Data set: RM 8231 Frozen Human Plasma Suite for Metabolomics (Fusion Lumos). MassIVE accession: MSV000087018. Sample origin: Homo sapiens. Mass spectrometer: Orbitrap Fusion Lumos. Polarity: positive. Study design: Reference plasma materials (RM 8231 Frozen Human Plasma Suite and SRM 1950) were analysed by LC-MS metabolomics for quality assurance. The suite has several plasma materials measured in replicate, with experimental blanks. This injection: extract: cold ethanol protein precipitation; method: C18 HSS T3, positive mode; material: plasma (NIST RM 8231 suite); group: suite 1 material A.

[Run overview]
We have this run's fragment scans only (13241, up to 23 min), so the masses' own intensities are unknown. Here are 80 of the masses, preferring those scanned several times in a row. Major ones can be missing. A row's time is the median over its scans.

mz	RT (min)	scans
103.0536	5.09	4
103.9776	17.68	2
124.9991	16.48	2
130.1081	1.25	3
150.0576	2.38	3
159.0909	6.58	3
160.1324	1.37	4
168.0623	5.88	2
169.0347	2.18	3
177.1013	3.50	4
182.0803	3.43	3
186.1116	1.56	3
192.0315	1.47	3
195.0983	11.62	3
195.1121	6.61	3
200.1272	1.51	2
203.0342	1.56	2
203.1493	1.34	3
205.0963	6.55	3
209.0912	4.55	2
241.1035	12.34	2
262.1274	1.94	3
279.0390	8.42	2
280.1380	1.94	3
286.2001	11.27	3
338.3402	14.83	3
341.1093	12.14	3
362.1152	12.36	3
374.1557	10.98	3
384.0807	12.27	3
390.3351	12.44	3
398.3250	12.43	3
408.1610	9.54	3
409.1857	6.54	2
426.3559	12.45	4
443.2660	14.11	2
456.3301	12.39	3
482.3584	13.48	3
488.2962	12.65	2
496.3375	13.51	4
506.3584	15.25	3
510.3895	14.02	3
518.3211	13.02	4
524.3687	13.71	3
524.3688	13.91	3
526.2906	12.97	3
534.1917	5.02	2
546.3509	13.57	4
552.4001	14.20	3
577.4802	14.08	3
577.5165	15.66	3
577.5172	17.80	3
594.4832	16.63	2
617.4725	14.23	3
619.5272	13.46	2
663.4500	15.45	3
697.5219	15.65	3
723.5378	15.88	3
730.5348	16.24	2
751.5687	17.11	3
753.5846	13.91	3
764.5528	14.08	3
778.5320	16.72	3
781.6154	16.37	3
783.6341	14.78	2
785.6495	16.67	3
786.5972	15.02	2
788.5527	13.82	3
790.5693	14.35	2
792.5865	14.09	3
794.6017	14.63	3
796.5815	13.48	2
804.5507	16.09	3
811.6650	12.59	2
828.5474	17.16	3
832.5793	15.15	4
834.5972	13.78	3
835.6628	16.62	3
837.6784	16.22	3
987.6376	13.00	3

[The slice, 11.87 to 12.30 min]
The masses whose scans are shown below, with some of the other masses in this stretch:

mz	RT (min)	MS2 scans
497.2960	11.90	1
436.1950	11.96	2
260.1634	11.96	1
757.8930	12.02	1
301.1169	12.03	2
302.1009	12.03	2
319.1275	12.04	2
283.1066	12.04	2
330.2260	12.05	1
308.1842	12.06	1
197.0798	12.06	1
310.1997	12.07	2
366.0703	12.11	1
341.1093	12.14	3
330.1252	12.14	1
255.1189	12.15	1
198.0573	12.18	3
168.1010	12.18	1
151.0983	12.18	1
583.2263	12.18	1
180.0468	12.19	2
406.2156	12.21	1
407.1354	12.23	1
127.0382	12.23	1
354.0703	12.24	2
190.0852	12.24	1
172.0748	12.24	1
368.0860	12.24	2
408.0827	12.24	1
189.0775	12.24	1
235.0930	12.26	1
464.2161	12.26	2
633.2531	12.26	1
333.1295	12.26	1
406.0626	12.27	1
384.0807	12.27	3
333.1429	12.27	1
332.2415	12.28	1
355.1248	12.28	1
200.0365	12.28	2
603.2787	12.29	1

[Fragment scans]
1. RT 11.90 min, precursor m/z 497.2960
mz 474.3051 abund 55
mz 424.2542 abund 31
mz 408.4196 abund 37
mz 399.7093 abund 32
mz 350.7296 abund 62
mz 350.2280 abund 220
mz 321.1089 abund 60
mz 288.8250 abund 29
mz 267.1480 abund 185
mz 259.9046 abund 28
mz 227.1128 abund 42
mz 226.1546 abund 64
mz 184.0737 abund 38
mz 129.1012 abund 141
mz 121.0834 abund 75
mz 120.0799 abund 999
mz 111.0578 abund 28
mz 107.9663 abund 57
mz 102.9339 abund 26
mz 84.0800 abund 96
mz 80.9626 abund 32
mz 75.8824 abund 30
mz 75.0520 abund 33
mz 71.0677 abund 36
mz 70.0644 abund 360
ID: Fragments with one fitting formula: 129.1012 C6H13N2O+, 120.0799 C8H10N+, 84.0800 C5H10N+, 70.0644 C4H8N+. Commonly read as 120.0799 (phenylalanine immonium), 70.0644 (proline immonium), though other structures fit.

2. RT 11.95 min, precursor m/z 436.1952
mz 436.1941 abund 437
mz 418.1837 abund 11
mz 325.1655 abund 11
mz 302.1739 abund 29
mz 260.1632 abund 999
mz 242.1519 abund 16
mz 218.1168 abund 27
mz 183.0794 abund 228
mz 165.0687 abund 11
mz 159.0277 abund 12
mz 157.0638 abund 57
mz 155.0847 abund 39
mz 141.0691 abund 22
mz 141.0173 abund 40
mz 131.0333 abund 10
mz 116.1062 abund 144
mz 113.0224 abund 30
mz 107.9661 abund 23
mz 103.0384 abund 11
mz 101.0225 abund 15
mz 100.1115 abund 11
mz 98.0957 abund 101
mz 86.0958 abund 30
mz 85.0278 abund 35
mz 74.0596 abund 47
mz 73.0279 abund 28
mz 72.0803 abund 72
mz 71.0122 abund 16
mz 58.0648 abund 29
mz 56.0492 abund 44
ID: The ion is C22H30NO8+.
Peak assignments: 56.0492: C3H6N+ | 72.0803: C4H10N+ | 74.0596: C3H8NO+ | 98.0957: C6H12N+ | 116.1062: C6H14NO+ | 141.0173: C6H5O4+ | 157.0638: C11H9O+ | 183.0794: C13H11O+ | 260.1632: C16H22NO2+ (C6H8O6 lost) | 436.1941: C22H30NO8+ precursor

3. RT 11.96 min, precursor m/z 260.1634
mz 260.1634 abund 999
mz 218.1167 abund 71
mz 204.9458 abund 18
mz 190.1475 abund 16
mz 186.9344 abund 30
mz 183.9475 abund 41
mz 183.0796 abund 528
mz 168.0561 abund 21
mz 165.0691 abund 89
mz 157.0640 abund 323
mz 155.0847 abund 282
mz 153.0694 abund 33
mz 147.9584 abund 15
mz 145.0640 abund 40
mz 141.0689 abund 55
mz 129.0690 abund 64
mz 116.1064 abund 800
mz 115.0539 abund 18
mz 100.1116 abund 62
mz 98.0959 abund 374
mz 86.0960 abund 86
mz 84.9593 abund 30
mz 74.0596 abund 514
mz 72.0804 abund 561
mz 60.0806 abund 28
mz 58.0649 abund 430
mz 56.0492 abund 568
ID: The ion is C16H22NO2+. Class: Naphthalenes.
Peak assignments: 56.0492: C3H6N+ | 58.0649: C3H8N+ | 72.0804: C4H10N+ (C12H12O2 lost) | 74.0596: C3H8NO+ (C13H14O lost) | 86.0960: C5H12N+ (C11H10O2 lost) | 98.0959: C6H12N+ (C10H10O2 lost) | 100.1116: C6H14N+ (C10H8O2 lost) | 116.1064: C6H14NO+ (C10H8O lost) | 129.0690: C10H9+ (C6H13NO2 lost) | 141.0689: C11H9+ (C5H13NO2 lost) | 145.0640: C10H9O+ (C6H13NO lost) | 155.0847: C12H11+ (C4H11NO2 lost) | 157.0640: C11H9O+ (C5H13NO lost) | 165.0691: C13H9+ | 183.0796: C13H11O+ | 218.1167: C13H16NO2+ (C3H6 lost) | 260.1634: C16H22NO2+ precursor

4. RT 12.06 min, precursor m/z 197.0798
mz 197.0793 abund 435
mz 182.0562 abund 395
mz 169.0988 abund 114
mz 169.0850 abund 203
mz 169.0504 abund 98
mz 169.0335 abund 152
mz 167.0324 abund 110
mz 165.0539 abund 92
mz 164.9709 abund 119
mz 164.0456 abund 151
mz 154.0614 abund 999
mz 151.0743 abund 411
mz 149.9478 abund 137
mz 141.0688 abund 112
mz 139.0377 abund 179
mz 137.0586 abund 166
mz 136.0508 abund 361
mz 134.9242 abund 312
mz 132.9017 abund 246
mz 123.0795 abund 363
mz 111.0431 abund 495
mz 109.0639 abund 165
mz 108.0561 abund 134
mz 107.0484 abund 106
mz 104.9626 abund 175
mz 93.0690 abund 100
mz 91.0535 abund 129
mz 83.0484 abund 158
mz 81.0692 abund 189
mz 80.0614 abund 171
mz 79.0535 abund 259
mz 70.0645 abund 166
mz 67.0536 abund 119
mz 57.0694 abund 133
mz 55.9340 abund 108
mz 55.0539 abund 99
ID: Losses from the precursor: CO to 169.0850, CH2O2 to 151.0743, C2H4O2 to 137.0586, C2H2O3 to 123.0795. Fragments with one fitting formula: 169.0850 C9H13O3+, 151.0743 C9H11O2+, 139.0377 C7H7O3+, 123.0795 C8H11O+, 111.0431 C6H7O2+, 109.0639 C7H9O+, 107.0484 C7H7O+, 93.0690 C7H9+, 91.0535 C7H7+, 83.0484 C5H7O+, 81.0692 C6H9+, 79.0535 C6H7+, 67.0536 C5H7+, 57.0694 C4H9+, 55.0539 C4H7+.

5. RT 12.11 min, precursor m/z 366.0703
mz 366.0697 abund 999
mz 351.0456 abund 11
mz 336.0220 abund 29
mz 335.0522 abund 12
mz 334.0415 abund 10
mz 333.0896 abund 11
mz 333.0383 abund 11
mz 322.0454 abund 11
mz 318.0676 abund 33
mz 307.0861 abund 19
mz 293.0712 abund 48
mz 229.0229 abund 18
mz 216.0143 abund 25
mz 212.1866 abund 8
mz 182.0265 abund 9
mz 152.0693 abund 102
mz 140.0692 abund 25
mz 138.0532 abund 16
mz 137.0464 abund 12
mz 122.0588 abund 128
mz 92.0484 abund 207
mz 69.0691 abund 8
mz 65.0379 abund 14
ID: The ion is C16H14F2N3O3S+. Class: Benzimidazoles.
Peak assignments: 65.0379: C5H5+ | 69.0691: C5H9+ | 92.0484: C6H6N+ | 122.0588: C7H8NO+ | 138.0532: C7H8NO2+ | 140.0692: C7H10NO2+ | 152.0693: C8H10NO2+ | 229.0229: C9H7F2N2OS+ (C7H7NO2 lost) | 293.0712: C14H11F2N2O3+ (C2H3NS lost) | 307.0861: C15H13F2N2O3+ (CHNS lost) | 318.0676: C15H13FN3O2S+ (CHFO lost) | 336.0220: C14H8F2N3O3S+ (C2H6 lost) | 366.0697: C16H14F2N3O3S+ precursor

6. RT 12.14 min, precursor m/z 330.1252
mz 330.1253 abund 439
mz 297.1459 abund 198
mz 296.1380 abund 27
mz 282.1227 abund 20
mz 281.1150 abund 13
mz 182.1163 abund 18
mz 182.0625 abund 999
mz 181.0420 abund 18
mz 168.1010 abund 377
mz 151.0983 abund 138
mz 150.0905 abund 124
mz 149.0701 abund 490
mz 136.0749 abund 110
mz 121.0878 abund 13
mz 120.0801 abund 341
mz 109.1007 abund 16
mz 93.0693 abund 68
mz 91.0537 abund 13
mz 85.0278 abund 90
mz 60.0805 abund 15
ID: Ufiprazole, C17H19N3O2S, [M+H]+, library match (level 2). SMILES COc1ccc2nc(SCc3ncc(C)c(OC)c3C)[nH]c2c1. Belongs to Organoheterocyclic compounds > Benzimidazoles.
Peak assignments: 120.0801: C8H10N+ | 136.0749: C8H10NO+ from *c1ncc(C)c(OC)c1C | 149.0701: C8H9N2O+ from *c1nc2ccc(OC)cc2[nH]1 | 150.0905: C9H12NO+ from *Cc1ncc(C)c(OC)c1C | 151.0983: C9H13NO+• | 168.1010: C9H14NO2+ (C8H6N2S lost) | 182.0625: C9H12NOS+ from *SCc1ncc(C)c(OC)c1C | 297.1459: C17H19N3O2+• | 330.1253: C17H20N3O2S+ precursor

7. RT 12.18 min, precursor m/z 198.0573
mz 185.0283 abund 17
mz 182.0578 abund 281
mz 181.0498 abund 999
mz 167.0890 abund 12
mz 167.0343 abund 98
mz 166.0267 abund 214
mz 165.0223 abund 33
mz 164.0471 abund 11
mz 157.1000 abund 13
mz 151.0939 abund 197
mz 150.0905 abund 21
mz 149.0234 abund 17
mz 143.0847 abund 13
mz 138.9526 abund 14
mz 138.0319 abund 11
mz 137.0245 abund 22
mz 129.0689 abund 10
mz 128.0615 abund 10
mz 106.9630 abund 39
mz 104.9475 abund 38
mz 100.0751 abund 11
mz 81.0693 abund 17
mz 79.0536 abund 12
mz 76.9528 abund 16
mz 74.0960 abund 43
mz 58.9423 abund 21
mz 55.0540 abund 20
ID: The ion is C9H12NO2S+. A better scan would help confirm this. Much of the strong signal is not assigned to this ion.

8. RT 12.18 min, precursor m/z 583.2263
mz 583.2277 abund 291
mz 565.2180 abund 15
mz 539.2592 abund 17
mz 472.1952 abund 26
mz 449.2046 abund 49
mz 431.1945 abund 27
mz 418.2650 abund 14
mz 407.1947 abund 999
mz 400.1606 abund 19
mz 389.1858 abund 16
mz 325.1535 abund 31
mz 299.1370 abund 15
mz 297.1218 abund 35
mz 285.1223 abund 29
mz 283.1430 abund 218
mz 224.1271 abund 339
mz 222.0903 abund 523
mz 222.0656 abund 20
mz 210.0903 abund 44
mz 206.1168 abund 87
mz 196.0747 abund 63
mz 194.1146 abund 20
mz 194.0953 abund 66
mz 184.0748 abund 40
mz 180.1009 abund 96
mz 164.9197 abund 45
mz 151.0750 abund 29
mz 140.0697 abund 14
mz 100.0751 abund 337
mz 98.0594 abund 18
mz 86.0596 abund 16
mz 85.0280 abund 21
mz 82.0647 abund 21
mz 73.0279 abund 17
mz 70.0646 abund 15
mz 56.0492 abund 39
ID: C30H35N2O10+; most likely C30H34N2O10 as [M+H]+. No structure assigned.
Peak assignments: 100.0751: C5H10NO+ | 180.1009: C10H14NO2+ | 184.0748: C12H10NO+ | 194.0953: C14H12N+ | 196.0747: C13H10NO+ | 206.1168: C12H16NO2+ | 210.0903: C14H12NO+ | 222.0903: C15H12NO+ | 224.1271: C12H18NO3+ | 283.1430: C17H19N2O2+ | 407.1947: C24H27N2O4+ (C6H8O6 lost) | 449.2046: C26H29N2O5+ (C4H6O5 lost) | 583.2277: C30H35N2O10+ precursor

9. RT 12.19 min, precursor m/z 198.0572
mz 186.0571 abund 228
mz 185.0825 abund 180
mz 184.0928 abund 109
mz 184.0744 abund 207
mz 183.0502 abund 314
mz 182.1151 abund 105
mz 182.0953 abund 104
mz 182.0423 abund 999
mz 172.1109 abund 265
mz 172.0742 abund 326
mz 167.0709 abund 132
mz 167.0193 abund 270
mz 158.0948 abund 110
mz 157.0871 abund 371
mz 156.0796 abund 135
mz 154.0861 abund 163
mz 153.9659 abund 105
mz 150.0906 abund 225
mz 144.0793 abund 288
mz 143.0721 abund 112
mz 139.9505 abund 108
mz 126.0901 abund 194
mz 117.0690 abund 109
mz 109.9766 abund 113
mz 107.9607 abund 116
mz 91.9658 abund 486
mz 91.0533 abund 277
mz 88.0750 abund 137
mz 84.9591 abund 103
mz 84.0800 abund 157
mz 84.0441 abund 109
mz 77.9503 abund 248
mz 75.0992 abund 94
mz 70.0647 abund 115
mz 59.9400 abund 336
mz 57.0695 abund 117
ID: The ion is C9H12NO2S+. A better scan would help confirm this. Much of the strong signal is not assigned to this ion.

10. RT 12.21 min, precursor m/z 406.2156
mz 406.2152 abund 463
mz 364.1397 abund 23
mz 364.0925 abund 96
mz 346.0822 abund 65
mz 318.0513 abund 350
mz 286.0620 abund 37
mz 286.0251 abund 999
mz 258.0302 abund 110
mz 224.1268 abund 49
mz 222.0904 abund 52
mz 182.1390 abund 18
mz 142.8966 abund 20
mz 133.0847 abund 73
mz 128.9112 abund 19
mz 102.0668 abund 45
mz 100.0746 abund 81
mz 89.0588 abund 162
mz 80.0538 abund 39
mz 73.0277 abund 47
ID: Fragments with one fitting formula: 133.0847 C6H13O3+, 100.0746 C5H10NO+, 89.0588 C4H9O2+. Commonly read as 89.0588 (polyethylene glycol unit), though other structures fit.

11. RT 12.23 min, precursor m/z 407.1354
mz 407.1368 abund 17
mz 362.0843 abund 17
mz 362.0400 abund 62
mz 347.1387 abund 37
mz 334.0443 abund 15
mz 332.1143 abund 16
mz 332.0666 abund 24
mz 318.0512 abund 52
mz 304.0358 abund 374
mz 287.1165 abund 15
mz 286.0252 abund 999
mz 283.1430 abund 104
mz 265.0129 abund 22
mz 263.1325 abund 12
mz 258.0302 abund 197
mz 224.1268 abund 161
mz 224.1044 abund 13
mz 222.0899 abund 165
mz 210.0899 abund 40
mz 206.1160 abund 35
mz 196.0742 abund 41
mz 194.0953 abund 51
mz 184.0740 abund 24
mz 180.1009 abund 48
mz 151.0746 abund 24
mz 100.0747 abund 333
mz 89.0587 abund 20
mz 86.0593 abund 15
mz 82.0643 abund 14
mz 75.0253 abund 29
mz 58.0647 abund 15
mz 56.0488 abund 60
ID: Fragments with one fitting formula: 100.0747 C5H10NO+, 56.0488 C3H6N+.

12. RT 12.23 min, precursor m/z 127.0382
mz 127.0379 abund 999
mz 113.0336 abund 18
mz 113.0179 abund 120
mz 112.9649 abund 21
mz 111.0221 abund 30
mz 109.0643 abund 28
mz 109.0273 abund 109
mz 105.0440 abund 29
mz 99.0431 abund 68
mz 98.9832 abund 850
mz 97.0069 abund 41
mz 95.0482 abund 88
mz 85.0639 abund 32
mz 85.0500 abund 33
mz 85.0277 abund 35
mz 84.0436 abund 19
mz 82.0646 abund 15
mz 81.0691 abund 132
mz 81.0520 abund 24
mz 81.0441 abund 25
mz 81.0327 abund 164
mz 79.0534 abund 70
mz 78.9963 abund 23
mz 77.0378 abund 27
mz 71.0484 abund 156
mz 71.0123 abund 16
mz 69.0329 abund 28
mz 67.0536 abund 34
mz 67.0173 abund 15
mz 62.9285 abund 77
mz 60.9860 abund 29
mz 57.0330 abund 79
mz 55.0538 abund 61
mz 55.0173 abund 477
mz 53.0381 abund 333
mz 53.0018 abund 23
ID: The ion is C6H7O3+.
Peak assignments: 53.0381: C4H5+ (C2H2O3 lost) | 55.0173: C3H3O+ (C3H4O2 lost) | 55.0538: C4H7+ (C2O3 lost) | 57.0330: C3H5O+ (C3H2O2 lost) | 71.0484: C4H7O+ (C2O2 lost) | 81.0327: C5H5O+ (CH2O2 lost) | 85.0277: C4H5O2+ (C2H2O lost) | 99.0431: C5H7O2+ (CO lost) | 109.0273: C6H5O2+ (H2O lost) | 127.0379: C6H7O3+ precursor

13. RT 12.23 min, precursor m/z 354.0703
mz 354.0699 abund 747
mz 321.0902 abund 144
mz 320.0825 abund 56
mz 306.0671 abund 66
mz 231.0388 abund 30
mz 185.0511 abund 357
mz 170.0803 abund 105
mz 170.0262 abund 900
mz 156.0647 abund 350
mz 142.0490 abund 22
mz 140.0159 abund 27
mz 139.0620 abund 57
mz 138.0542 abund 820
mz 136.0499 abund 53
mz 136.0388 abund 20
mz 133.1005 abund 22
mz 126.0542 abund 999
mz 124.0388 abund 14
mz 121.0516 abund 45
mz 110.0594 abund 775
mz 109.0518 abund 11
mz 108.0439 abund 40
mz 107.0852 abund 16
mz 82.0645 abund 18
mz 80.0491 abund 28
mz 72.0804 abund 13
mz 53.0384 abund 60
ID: [M+H]+ of C15H13F2N3O3S, probably 4'-O-Demethyl pantoprazole sulfide, COc1c(CSc2nc3ccc(OC(F)F)cc3[nH]2)[nH]ccc1=O. Class: Benzimidazoles.
Peak assignments: 53.0384: C4H5+ | 185.0511: C8H7F2N2O+ from *c1nc2ccc(OC(F)F)cc2[nH]1 | 306.0671: C14H10F2N3O3+ (CH4S lost) | 320.0825: C15H12F2N3O3+ (H2S lost) | 321.0902: C15H13F2N3O3+• | 354.0699: C15H14F2N3O3S+ precursor
Structure candidates for C15H13F2N3O3S [M+H]+, most likely first: 4'-O-Demethyl pantoprazole sulfide, COc1c(CSc2nc3ccc(OC(F)F)cc3[nH]2)[nH]ccc1=O: 0.71 | none of these: 0.29

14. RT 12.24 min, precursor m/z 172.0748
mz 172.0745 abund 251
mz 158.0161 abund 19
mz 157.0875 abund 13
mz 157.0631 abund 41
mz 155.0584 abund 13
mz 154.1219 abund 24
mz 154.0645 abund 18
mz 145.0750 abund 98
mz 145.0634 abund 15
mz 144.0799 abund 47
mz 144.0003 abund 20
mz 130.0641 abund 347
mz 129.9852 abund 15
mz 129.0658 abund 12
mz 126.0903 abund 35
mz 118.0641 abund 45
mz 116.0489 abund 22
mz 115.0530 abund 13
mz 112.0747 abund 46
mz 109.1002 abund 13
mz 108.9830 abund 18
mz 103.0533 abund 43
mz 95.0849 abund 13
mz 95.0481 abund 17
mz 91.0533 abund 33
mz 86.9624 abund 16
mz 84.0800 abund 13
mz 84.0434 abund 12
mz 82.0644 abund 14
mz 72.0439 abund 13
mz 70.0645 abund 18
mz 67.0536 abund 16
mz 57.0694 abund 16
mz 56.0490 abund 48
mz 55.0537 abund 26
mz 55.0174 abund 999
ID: The ion is C11H10NO+. Class: Indoles and derivatives.
Peak assignments: 55.0174: C3H3O+ (C8H7N lost) | 56.0490: C3H6N+ (C8H4O lost) | 103.0533: C8H7+ (C3H3NO lost) | 118.0641: C8H8N+ (C3H2O lost) | 130.0641: C9H8N+ (C2H2O lost) | 144.0799: C10H10N+ (CO lost) | 172.0745: C11H10NO+ precursor

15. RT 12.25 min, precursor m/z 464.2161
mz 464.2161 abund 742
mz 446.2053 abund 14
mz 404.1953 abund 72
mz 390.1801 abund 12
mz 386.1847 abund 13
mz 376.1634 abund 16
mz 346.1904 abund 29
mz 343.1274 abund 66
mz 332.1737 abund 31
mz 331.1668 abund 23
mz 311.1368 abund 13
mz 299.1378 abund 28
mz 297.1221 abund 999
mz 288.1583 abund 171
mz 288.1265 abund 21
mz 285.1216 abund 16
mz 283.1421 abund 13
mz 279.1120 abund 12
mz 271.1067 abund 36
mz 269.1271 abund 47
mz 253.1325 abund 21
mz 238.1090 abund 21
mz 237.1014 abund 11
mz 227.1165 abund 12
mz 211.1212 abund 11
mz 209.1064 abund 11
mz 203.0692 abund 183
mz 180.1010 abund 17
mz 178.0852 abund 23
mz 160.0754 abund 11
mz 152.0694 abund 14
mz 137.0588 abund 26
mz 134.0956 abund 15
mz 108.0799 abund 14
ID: C26H30N3O5+; most likely C26H29N3O5 as [M+H]+. No structure assigned.
Peak assignments: 203.0692: C12H11O3+ | 269.1271: C16H17N2O2+ (C10H13NO3 lost) | 288.1583: C17H22NO3+ (C9H8N2O2 lost) | 297.1221: C17H17N2O3+ (C9H13NO2 lost) | 343.1274: C18H19N2O5+ (C8H11N lost) | 464.2161: C26H30N3O5+ precursor

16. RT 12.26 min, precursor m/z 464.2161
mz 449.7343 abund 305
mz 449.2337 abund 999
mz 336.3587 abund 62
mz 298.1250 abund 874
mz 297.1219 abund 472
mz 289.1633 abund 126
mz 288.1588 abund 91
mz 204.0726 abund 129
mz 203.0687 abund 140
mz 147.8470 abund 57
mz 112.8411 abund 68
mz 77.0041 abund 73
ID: The ion is C26H30N3O5+. A better scan would help confirm this.

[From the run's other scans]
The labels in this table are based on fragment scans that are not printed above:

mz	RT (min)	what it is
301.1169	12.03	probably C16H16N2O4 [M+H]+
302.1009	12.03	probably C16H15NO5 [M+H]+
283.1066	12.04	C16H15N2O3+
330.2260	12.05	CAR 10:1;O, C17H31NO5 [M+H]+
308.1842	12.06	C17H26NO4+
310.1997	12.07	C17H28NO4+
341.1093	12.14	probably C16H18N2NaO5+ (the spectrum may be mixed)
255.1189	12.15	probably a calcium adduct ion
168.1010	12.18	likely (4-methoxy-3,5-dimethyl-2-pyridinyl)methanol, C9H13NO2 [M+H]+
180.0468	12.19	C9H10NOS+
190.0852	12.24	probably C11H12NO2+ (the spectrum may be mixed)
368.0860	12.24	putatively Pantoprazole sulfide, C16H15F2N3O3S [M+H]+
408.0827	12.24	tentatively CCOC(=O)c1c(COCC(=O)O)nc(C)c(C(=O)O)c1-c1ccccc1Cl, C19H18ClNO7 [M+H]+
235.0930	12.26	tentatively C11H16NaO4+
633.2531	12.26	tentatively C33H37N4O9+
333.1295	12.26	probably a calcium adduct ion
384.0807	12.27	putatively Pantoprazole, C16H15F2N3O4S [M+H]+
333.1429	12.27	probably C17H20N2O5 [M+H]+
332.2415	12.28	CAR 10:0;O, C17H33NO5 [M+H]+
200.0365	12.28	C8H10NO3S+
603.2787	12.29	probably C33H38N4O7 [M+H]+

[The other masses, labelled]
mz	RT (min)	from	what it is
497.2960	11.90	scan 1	unknown
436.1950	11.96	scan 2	C22H30NO8+
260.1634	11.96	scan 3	C16H22NO2+
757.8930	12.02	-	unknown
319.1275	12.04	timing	probably [M+NH4]+ of the molecule that gives 302.1009 (C16H15NO5)
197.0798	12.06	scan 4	unknown
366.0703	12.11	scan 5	C16H14F2N3O3S+
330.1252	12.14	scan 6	putatively Ufiprazole, C17H19N3O2S [M+H]+
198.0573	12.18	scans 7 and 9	probably C9H12NO2S+ (the spectrum may be mixed)
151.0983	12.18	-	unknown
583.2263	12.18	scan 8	probably C30H34N2O10 [M+H]+
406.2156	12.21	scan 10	unknown
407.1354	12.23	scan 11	unknown
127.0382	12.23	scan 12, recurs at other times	C6H7O3+ (perhaps background, or a peak's tail)
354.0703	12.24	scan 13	likely 4'-O-Demethyl pantoprazole sulfide, C15H13F2N3O3S [M+H]+
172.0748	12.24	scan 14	C11H10NO+
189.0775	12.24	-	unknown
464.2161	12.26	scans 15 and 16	probably C26H29N3O5 [M+H]+
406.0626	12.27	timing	probably [M+Na]+ of the molecule that gives 384.0807 (putatively Pantoprazole)
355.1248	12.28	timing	probably [M+Na]+ of the molecule that gives 333.1429 (C17H20N2O5)

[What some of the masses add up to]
- At 12.03 min, 2 masses probably come from one molecule, C16H15NO5: 302.1009 [M+H]+ and 319.1275 [M+NH4]+.
- At 12.27 min, 2 masses probably come from one molecule, putatively Pantoprazole (C16H15F2N3O4S): 384.0807 [M+H]+ and 406.0626 [M+Na]+.
- At 12.27 min, 2 masses probably come from one molecule, C17H20N2O5: 333.1429 [M+H]+ and 355.1248 [M+Na]+.